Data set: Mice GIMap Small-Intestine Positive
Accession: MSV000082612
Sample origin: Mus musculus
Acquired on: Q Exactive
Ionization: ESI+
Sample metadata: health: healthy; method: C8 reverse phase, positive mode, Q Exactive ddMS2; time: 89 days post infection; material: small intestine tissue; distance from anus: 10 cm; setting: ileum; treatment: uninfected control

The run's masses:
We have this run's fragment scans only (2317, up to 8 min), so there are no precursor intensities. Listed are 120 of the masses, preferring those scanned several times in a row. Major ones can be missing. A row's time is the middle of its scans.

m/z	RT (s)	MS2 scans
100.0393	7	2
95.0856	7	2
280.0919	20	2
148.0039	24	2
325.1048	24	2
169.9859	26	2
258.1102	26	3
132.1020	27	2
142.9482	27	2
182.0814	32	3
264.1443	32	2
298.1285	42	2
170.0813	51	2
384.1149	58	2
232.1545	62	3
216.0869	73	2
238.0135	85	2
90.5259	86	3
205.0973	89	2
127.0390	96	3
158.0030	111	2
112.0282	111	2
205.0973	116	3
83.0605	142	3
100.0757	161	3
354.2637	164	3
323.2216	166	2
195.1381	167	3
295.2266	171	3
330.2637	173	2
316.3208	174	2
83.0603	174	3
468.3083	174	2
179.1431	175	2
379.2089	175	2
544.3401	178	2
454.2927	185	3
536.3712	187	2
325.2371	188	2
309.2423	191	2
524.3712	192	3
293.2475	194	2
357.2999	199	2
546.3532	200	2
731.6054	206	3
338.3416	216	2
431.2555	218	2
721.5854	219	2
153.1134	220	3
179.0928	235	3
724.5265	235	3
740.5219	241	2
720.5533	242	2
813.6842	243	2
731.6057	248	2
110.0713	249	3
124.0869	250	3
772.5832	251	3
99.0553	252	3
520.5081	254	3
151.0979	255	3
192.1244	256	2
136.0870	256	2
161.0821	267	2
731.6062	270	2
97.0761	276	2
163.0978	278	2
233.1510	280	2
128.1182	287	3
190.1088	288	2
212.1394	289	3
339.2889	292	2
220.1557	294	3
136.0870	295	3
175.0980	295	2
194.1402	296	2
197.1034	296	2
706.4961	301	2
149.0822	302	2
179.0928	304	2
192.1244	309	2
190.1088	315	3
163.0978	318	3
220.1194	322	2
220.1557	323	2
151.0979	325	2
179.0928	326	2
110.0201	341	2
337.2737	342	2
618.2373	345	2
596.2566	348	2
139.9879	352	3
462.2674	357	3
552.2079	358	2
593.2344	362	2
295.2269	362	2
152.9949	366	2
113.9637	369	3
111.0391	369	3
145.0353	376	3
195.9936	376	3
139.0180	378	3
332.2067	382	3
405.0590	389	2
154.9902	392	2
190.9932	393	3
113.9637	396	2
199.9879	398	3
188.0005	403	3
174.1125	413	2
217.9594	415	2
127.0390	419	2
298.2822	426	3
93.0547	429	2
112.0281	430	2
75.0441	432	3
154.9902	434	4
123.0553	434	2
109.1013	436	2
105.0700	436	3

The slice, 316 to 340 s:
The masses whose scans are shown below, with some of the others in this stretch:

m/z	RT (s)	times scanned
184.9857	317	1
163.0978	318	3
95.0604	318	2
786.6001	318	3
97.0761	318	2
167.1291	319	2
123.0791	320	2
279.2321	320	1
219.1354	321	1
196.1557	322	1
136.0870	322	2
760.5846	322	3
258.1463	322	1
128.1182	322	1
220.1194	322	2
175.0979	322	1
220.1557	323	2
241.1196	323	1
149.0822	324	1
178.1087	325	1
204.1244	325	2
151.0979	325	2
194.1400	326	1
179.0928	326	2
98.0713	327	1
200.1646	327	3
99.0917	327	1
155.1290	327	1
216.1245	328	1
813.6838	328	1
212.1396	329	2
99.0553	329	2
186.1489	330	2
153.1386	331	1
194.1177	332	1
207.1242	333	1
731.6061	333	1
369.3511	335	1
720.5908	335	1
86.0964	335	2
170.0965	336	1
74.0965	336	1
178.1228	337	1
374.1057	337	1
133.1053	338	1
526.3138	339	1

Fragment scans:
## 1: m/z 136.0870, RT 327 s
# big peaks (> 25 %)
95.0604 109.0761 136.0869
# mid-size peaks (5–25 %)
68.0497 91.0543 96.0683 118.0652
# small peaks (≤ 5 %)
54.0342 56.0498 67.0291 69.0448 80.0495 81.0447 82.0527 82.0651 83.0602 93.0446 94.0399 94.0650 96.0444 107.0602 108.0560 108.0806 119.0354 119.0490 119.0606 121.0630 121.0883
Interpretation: Ion formula C7H10N3+; adduct and structure open. Confidence 1.00.
Annotated peaks: 54.0342: C3H4N+ loss of C4H6N2 | 56.0498: C3H6N+ loss of C4H4N2 | 68.0497: C4H6N+ loss of C3H4N2 | 80.0495: C5H6N+ loss of C2H4N2 | 81.0447: C4H5N2+ loss of C3H5N | 82.0651: C5H8N+ loss of C2H2N2 | 83.0602: C4H7N2+ loss of C3H3N | 93.0446: C5H5N2+ loss of C2H5N | 94.0650: C6H8N+ loss of CH2N2 | 95.0604: C5H7N2+ loss of C2H3N | 107.0602: C6H7N2+ loss of CH3N | 108.0560: C5H6N3+ loss of C2H4 | 109.0761: C6H9N2+ loss of HCN | 119.0606: C7H7N2+ loss of NH3 | 136.0869: C7H10N3+ precursor

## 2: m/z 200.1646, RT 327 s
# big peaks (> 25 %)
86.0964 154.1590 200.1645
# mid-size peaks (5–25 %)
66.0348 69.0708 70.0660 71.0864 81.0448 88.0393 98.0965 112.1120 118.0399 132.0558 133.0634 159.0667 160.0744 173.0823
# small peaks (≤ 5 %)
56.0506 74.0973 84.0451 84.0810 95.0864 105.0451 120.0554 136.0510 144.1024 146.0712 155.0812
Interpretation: Ion formula C11H22NO2+; adduct and structure open. Confidence 0.99.
Annotated peaks: 66.0348: C4H4N+ | 69.0708: C5H9+ | 70.0660: C4H8N+ | 71.0864: C5H11+ | 86.0964: C5H12N+ | 88.0393: C3H6NO2+ | 98.0965: C6H12N+ | 112.1120: C7H14N+ loss of C4H8O2 | 154.1590: C10H20N+ loss of CH2O2 | 200.1645: C11H22NO2+ precursor

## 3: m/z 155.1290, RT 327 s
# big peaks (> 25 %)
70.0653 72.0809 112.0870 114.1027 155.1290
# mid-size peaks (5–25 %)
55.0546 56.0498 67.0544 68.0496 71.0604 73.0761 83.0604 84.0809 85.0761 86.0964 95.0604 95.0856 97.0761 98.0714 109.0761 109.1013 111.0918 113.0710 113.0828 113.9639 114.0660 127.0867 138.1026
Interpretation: Ion formula C7H15N4+; adduct and structure open. Confidence 1.00.
Annotated peaks: 55.0546: C4H7+ | 56.0498: C3H6N+ loss of C4H9N3 | 67.0544: C5H7+ loss of C2H8N4 | 68.0496: C4H6N+ loss of C3H9N3 | 70.0653: C4H8N+ loss of C3H7N3 | 71.0604: C3H7N2+ loss of C4H8N2 | 72.0809: C4H10N+ loss of C3H5N3 | 73.0761: C3H9N2+ loss of C4H6N2 | 83.0604: C4H7N2+ loss of C3H8N2 | 84.0809: C5H10N+ loss of C2H5N3 | 85.0761: C4H9N2+ loss of C3H6N2 | 86.0964: C5H12N+ loss of C2H3N3 | 95.0604: C5H7N2+ loss of C2H8N2 | 97.0761: C5H9N2+ loss of C2H6N2 | 98.0714: C4H8N3+ loss of C3H7N | 109.0761: C6H9N2+ loss of CH6N2 | 111.0918: C6H11N2+ loss of CH4N2 | 112.0870: C5H10N3+ loss of C2H5N | 113.0828: C4H9N4+ loss of C3H6 | 114.1027: C5H12N3+ loss of C2H3N | 138.1026: C7H12N3+ loss of NH3 | 155.1290: C7H15N4+ precursor

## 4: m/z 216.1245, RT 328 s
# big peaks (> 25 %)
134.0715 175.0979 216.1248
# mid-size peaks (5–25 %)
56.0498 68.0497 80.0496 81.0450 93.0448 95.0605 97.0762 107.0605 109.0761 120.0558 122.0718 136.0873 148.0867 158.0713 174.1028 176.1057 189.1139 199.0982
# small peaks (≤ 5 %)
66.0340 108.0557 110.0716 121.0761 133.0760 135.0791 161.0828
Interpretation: Ion formula C11H14N5+; adduct and structure open. Confidence 1.00.
Annotated peaks: 56.0498: C3H6N+ | 66.0340: C4H4N+ | 68.0497: C4H6N+ | 80.0496: C5H6N+ | 81.0450: C4H5N2+ | 93.0448: C5H5N2+ | 95.0605: C5H7N2+ | 97.0762: C5H9N2+ | 107.0605: C6H7N2+ | 108.0557: C5H6N3+ | 109.0761: C6H9N2+ | 110.0716: C5H8N3+ | 120.0558: C6H6N3+ loss of C5H8N2 | 121.0761: C7H9N2+ loss of C4H5N3 | 122.0718: C6H8N3+ loss of C5H6N2 | 133.0760: C8H9N2+ loss of C3H5N3 | 134.0715: C7H8N3+ loss of C4H6N2 | 135.0791: C7H9N3+• | 136.0873: C7H10N3+ loss of C4H4N2 | 148.0867: C8H10N3+ loss of C3H4N2 | 158.0713: C9H8N3+ loss of C2H6N2 | 161.0828: C8H9N4+ loss of C3H5N | 174.1028: C10H12N3+ loss of CH2N2 | 175.0979: C9H11N4+ loss of C2H3N | 176.1057: C9H12N4+• | 189.1139: C10H13N4+ loss of HCN | 199.0982: C11H11N4+ loss of NH3 | 216.1248: C11H14N5+ precursor

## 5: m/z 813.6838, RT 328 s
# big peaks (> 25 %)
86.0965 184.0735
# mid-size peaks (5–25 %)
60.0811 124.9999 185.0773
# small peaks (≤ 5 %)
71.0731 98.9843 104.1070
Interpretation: sphingomyelin; SM 42:2;O2; C47H93N2O6P; [M+H]+.
Annotated peaks: 60.0811: C3H10N+ | 86.0965: C5H12N+ | 98.9843: H4O4P+ | 124.9999: C2H6O4P+ | 184.0735: C5H15NO4P+

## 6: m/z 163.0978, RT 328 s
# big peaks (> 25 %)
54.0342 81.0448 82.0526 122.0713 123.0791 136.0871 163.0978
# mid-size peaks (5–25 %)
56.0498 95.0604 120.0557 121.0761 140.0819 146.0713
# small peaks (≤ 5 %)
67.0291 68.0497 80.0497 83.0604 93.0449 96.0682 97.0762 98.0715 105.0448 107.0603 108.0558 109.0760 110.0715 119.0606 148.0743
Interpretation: Ion formula C8H11N4+; adduct and structure open. Confidence 1.00.
Annotated peaks: 54.0342: C3H4N+ | 56.0498: C3H6N+ | 68.0497: C4H6N+ loss of C4H5N3 | 80.0497: C5H6N+ loss of C3H5N3 | 81.0448: C4H5N2+ loss of C4H6N2 | 83.0604: C4H7N2+ loss of C4H4N2 | 95.0604: C5H7N2+ loss of C3H4N2 | 97.0762: C5H9N2+ loss of C3H2N2 | 105.0448: C6H5N2+ loss of C2H6N2 | 107.0603: C6H7N2+ loss of C2H4N2 | 108.0558: C5H6N3+ loss of C3H5N | 109.0760: C6H9N2+ loss of C2H2N2 | 110.0715: C5H8N3+ loss of C3H3N | 120.0557: C6H6N3+ loss of C2H5N | 121.0761: C7H9N2+ loss of CH2N2 | 122.0713: C6H8N3+ loss of C2H3N | 123.0791: C6H9N3+• | 136.0871: C7H10N3+ loss of HCN | 146.0713: C8H8N3+ loss of NH3 | 163.0978: C8H11N4+ precursor

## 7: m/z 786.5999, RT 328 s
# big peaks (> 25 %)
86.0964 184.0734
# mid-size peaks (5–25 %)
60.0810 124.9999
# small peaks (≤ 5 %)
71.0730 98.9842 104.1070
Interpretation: Fragments are those of a phosphatidylcholine. Mass fits PC 36:2, C44H84NO8P, as [M+H]+. Sum composition; the individual chains are not resolved.
Annotated peaks: 60.0810: C3H10N+ | 86.0964: C5H12N+ | 98.9842: H4O4P+ | 124.9999: C2H6O4P+ | 184.0734: C5H15NO4P+

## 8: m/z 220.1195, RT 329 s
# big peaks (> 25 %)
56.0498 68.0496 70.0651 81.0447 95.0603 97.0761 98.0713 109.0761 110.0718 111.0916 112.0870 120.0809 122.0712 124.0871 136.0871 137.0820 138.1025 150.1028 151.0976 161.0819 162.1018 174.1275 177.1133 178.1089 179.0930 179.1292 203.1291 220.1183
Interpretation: Ion formula C10H14N5O+; adduct and structure open. Another ion of the same compound would help confirm this. Confidence 0.96.
Annotated peaks: 56.0498: C3H6N+ | 68.0496: C4H6N+ | 70.0651: C4H8N+ | 81.0447: C4H5N2+ | 95.0603: C5H7N2+ | 97.0761: C5H9N2+ | 98.0713: C4H8N3+ | 109.0761: C6H9N2+ | 110.0718: C5H8N3+ | 111.0916: C6H11N2+ | 112.0870: C5H10N3+ | 120.0809: C8H10N+ | 122.0712: C6H8N3+ loss of C4H6N2O | 124.0871: C6H10N3+ loss of C4H4N2O | 136.0871: C7H10N3+ loss of C3H4N2O | 137.0820: C6H9N4+ loss of C4H5NO | 138.1025: C7H12N3+ loss of C3H2N2O | 150.1028: C8H12N3+ loss of C2H2N2O | 151.0976: C7H11N4+ loss of C3H3NO | 161.0819: C8H9N4+ loss of C2H5NO | 162.1018: C9H12N3+ loss of CH2N2O | 178.1089: C8H12N5+ loss of C2H2O | 179.0930: C8H11N4O+ loss of C2H3N | 220.1183: C10H14N5O+ precursor

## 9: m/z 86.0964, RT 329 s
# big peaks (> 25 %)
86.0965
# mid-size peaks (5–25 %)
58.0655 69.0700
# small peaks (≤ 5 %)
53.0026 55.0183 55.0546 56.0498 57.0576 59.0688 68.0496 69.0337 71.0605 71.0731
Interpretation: Ion formula C5H12N+; adduct and structure open. Confidence 1.00.
Annotated peaks: 55.0546: C4H7+ loss of CH5N | 56.0498: C3H6N+ loss of C2H6 | 58.0655: C3H8N+ loss of C2H4 | 69.0700: C5H9+ loss of NH3 | 86.0965: C5H12N+ precursor

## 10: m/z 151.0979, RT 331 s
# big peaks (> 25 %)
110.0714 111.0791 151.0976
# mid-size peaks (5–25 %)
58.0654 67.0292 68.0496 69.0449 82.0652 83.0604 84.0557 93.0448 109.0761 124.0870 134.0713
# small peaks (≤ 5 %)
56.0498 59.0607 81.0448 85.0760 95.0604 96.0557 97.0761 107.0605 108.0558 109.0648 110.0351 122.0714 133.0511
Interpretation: Ion formula C7H11N4+; adduct and structure open. Confidence 0.99.
Annotated peaks: 56.0498: C3H6N+ loss of C4H5N3 | 58.0654: C3H8N+ loss of C4H3N3 | 67.0292: C3H3N2+ loss of C4H8N2 | 68.0496: C4H6N+ loss of C3H5N3 | 69.0449: C3H5N2+ loss of C4H6N2 | 81.0448: C4H5N2+ loss of C3H6N2 | 82.0652: C5H8N+ loss of C2H3N3 | 83.0604: C4H7N2+ loss of C3H4N2 | 84.0557: C3H6N3+ loss of C4H5N | 93.0448: C5H5N2+ loss of C2H6N2 | 95.0604: C5H7N2+ loss of C2H4N2 | 96.0557: C4H6N3+ loss of C3H5N | 107.0605: C6H7N2+ loss of CH4N2 | 108.0558: C5H6N3+ loss of C2H5N | 109.0761: C6H9N2+ loss of CH2N2 | 110.0714: C5H8N3+ loss of C2H3N | 124.0870: C6H10N3+ loss of HCN | 134.0713: C7H8N3+ loss of NH3 | 151.0976: C7H11N4+ precursor

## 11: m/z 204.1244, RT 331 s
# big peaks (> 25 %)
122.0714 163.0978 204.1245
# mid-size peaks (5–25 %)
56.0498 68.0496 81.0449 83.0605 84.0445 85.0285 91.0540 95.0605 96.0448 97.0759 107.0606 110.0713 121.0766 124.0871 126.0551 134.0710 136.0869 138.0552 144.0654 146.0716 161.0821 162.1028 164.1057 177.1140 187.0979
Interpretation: Tentative composition C10H14N5+. Confidence 0.80.
Annotated peaks: 56.0498: C3H6N+ | 68.0496: C4H6N+ | 81.0449: C4H5N2+ | 83.0605: C4H7N2+ | 91.0540: C7H7+ | 95.0605: C5H7N2+ | 97.0759: C5H9N2+ | 107.0606: C6H7N2+ loss of C4H7N3 | 110.0713: C5H8N3+ loss of C5H6N2 | 121.0766: C7H9N2+ loss of C3H5N3 | 122.0714: C6H8N3+ loss of C4H6N2 | 124.0871: C6H10N3+ loss of C4H4N2 | 134.0710: C7H8N3+ loss of C3H6N2 | 136.0869: C7H10N3+ loss of C3H4N2 | 146.0716: C8H8N3+ loss of C2H6N2 | 161.0821: C8H9N4+ loss of C2H5N | 162.1028: C9H12N3+ loss of CH2N2 | 163.0978: C8H11N4+ loss of C2H3N | 164.1057: C8H12N4+• | 187.0979: C10H11N4+ loss of NH3 | 204.1245: C10H14N5+ precursor

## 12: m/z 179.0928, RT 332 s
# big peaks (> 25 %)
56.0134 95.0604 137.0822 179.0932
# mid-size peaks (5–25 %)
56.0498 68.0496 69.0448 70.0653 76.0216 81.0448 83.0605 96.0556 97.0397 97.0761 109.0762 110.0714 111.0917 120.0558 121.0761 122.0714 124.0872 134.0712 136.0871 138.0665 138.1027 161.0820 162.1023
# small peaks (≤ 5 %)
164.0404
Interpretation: Ion formula C8H11N4O+; adduct and structure open. Confidence 0.97.
Annotated peaks: 56.0134: C2H2NO+ | 56.0498: C3H6N+ | 68.0496: C4H6N+ | 69.0448: C3H5N2+ | 70.0653: C4H8N+ | 81.0448: C4H5N2+ loss of C4H6N2O | 83.0605: C4H7N2+ loss of C4H4N2O | 95.0604: C5H7N2+ loss of C3H4N2O | 96.0556: C4H6N3+ loss of C4H5NO | 97.0397: C4H5N2O+ loss of C4H6N2 | 97.0761: C5H9N2+ loss of C3H2N2O | 109.0762: C6H9N2+ loss of C2H2N2O | 110.0714: C5H8N3+ loss of C3H3NO | 111.0917: C6H11N2+ loss of C2N2O | 120.0558: C6H6N3+ loss of C2H5NO | 121.0761: C7H9N2+ loss of CH2N2O | 122.0714: C6H8N3+ loss of C2H3NO | 124.0872: C6H10N3+ loss of C2HNO | 134.0712: C7H8N3+ loss of CH3NO | 136.0871: C7H10N3+ loss of HNCO | 137.0822: C6H9N4+ loss of C2H2O | 138.0665: C6H8N3O+ loss of C2H3N | 161.0820: C8H9N4+ loss of H2O | 179.0932: C8H11N4O+ precursor

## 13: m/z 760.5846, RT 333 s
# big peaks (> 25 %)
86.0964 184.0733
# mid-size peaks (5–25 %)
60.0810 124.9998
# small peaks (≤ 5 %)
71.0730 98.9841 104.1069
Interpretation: Level 3: PC 34:1 | C42H82NO8P | [M+H]+. Sum composition; the individual chains are not resolved.
Annotated peaks: 60.0810: C3H10N+ | 86.0964: C5H12N+ | 124.9998: C2H6O4P+ | 184.0733: C5H15NO4P+

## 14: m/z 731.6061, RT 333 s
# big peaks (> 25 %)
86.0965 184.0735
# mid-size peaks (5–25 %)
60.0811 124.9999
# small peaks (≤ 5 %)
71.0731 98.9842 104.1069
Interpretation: Lipid: SM 36:1;O2 (C41H83N2O6P, [M+H]+).
Annotated peaks: 60.0811: C3H10N+ | 86.0965: C5H12N+ | 98.9842: H4O4P+ | 124.9999: C2H6O4P+ | 184.0735: C5H15NO4P+

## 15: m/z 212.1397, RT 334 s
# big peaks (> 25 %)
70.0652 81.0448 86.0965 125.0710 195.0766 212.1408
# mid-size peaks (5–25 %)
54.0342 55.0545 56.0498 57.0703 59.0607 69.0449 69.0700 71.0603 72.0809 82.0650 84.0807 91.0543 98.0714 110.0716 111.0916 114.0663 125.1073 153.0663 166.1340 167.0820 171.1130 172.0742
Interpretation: C10H18N3O2+; most likely C10H17N3O2 as [M+H]+. No structure assigned. Confidence 0.93.
Annotated peaks: 54.0342: C3H4N+ | 55.0545: C4H7+ | 56.0498: C3H6N+ | 57.0703: C4H9+ | 59.0607: C2H7N2+ | 69.0449: C3H5N2+ | 69.0700: C5H9+ | 70.0652: C4H8N+ | 71.0603: C3H7N2+ | 72.0809: C4H10N+ | 81.0448: C4H5N2+ | 82.0650: C5H8N+ | 84.0807: C5H10N+ | 86.0965: C5H12N+ | 91.0543: C7H7+ | 98.0714: C4H8N3+ | 110.0716: C5H8N3+ | 111.0916: C6H11N2+ | 114.0663: C4H8N3O+ loss of C6H10O | 125.0710: C6H9N2O+ loss of C4H9NO | 125.1073: C7H13N2+ loss of C3H5NO2 | 153.0663: C7H9N2O2+ loss of C3H9N | 166.1340: C9H16N3+ loss of CH2O2 | 167.0820: C8H11N2O2+ loss of C2H7N | 171.1130: C8H15N2O2+ loss of C2H3N | 212.1408: C10H18N3O2+ precursor

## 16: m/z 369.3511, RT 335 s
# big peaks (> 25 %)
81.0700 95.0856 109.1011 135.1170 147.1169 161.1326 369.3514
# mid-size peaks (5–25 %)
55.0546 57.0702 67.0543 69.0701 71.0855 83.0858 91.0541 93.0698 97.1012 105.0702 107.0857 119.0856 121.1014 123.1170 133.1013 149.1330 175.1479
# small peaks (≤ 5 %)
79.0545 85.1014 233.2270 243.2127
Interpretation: Ion formula C27H45+; adduct and structure open. Confidence 1.00.
Annotated peaks: 55.0546: C4H7+ | 57.0702: C4H9+ | 67.0543: C5H7+ | 69.0701: C5H9+ | 71.0855: C5H11+ | 79.0545: C6H7+ | 81.0700: C6H9+ | 83.0858: C6H11+ | 85.1014: C6H13+ | 91.0541: C7H7+ | 93.0698: C7H9+ | 95.0856: C7H11+ | 97.1012: C7H13+ | 105.0702: C8H9+ | 107.0857: C8H11+ | 109.1011: C8H13+ | 119.0856: C9H11+ | 121.1014: C9H13+ | 123.1170: C9H15+ | 133.1013: C10H13+ | 135.1170: C10H15+ | 147.1169: C11H15+ | 149.1330: C11H17+ | 161.1326: C12H17+ | 175.1479: C13H19+ | 233.2270: C17H29+ | 369.3514: C27H45+ precursor

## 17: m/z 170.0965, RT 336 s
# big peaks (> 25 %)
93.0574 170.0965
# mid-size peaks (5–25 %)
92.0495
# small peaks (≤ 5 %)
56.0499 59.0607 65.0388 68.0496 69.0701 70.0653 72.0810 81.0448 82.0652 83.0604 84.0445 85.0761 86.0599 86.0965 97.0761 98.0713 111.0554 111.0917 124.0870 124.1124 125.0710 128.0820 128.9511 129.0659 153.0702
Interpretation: Ion formula C12H12N+; adduct and structure open. Confidence 1.00.
Annotated peaks: 56.0499: C3H6N+ | 65.0388: C5H5+ | 70.0653: C4H8N+ | 92.0495: C6H6N+ loss of C6H6 | 93.0574: C6H7N+• | 153.0702: C12H9+ loss of NH3 | 170.0965: C12H12N+ precursor

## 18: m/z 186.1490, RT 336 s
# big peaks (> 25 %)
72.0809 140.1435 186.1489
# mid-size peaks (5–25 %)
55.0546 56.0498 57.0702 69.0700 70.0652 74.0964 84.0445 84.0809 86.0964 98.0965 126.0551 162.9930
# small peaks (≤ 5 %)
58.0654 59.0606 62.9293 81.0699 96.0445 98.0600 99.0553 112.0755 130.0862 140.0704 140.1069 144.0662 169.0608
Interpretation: C10H20NO2+; most likely C10H19NO2 as [M+H]+. No structure assigned. Confidence 0.81.
Structure candidates for C10H19NO2 [M+H]+, most likely first: 3-methyl-2-(pent-4-enylamino)butanoic acid, C=CCCCNC(C(=O)O)C(C)C, p=0.06 | 2-(cyclopentylamino)-3-methylbutanoic acid, CC(C)C(NC1CCCC1)C(=O)O, p=0.05 | 3-methyl-2-(3-methylbut-2-enylamino)butanoic acid, CC(C)=CCNC(C(=O)O)C(C)C, p=0.04 | not listed, p=0.85
Annotated peaks: 55.0546: C4H7+ | 56.0498: C3H6N+ | 57.0702: C4H9+ | 58.0654: C3H8N+ | 69.0700: C5H9+ | 70.0652: C4H8N+ | 72.0809: C4H10N+ | 74.0964: C4H12N+ | 81.0699: C6H9+ | 84.0445: C4H6NO+ | 84.0809: C5H10N+ | 86.0964: C5H12N+ | 98.0600: C5H8NO+ loss of C5H12O | 98.0965: C6H12N+ loss of C4H8O2 | 130.0862: C6H12NO2+ loss of C4H8 | 140.1435: C9H18N+ loss of CH2O2 | 186.1489: C10H20NO2+ precursor

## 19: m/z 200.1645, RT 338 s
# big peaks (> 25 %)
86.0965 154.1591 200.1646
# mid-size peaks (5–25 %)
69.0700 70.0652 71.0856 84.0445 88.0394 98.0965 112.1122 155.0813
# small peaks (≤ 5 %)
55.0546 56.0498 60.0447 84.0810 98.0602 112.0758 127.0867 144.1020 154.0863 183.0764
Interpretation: Level 3: related to the [M+H]+ ion of 2-methyl-2-(piperidin-1-yl)propanoic acid, CC(C)(C(=O)O)N1CCCCC1, with +C2H4 (+28.0313 Da). That gives C11H21NO2 ([M+H]+). The link is tentative.
Annotated peaks: 56.0498: C3H6N+ | 69.0700: C5H9+ | 70.0652: C4H8N+ | 84.0810: C5H10N+ | 86.0965: C5H12N+ | 98.0965: C6H12N+ | 112.1122: C7H14N+ loss of C4H8O2 | 154.1591: C10H20N+ loss of CH2O2 | 200.1646: C11H22NO2+ precursor

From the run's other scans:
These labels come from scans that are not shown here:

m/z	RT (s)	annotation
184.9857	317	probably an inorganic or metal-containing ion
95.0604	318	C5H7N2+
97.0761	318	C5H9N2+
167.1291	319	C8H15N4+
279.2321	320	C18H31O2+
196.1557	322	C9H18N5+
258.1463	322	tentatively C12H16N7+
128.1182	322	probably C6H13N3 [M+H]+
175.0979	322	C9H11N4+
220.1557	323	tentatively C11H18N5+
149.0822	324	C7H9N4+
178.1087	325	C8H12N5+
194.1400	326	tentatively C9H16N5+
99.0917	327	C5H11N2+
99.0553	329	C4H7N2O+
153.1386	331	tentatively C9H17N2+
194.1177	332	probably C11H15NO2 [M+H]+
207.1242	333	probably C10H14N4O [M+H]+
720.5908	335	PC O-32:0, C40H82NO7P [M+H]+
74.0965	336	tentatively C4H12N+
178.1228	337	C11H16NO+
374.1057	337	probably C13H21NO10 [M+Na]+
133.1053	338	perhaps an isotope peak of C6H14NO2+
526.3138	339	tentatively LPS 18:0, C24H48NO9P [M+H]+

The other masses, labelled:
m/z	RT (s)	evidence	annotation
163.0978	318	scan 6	C8H11N4+
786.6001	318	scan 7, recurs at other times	PC 36:2, C44H84NO8P [M+H]+ (perhaps background, or a peak's tail)
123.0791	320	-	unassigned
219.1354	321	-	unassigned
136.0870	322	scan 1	C7H10N3+
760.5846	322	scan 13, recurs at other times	PC 34:1, C42H82NO8P [M+H]+ (perhaps background, or a peak's tail)
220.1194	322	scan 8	probably C10H14N5O+
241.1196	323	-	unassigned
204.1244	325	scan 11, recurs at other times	tentatively C10H14N5+ (perhaps background, or a peak's tail)
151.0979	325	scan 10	C7H11N4+
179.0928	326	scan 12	C8H11N4O+
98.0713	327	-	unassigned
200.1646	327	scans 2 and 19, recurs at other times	probably C11H21NO2 [M+H]+ (perhaps background, or a peak's tail)
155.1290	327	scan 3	C7H15N4+
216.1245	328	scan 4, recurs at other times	C11H14N5+ (perhaps background, or a peak's tail)
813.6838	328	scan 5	SM 42:2;O2, C47H93N2O6P [M+H]+
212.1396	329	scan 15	probably C10H17N3O2 [M+H]+
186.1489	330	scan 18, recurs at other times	probably C10H19NO2 [M+H]+ (perhaps background, or a peak's tail)
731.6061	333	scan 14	SM 36:1;O2, C41H83N2O6P [M+H]+
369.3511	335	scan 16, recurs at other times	C27H45+ (perhaps background, or a peak's tail)
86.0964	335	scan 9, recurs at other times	C5H12N+ (perhaps background, or a peak's tail)
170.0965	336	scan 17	C12H12N+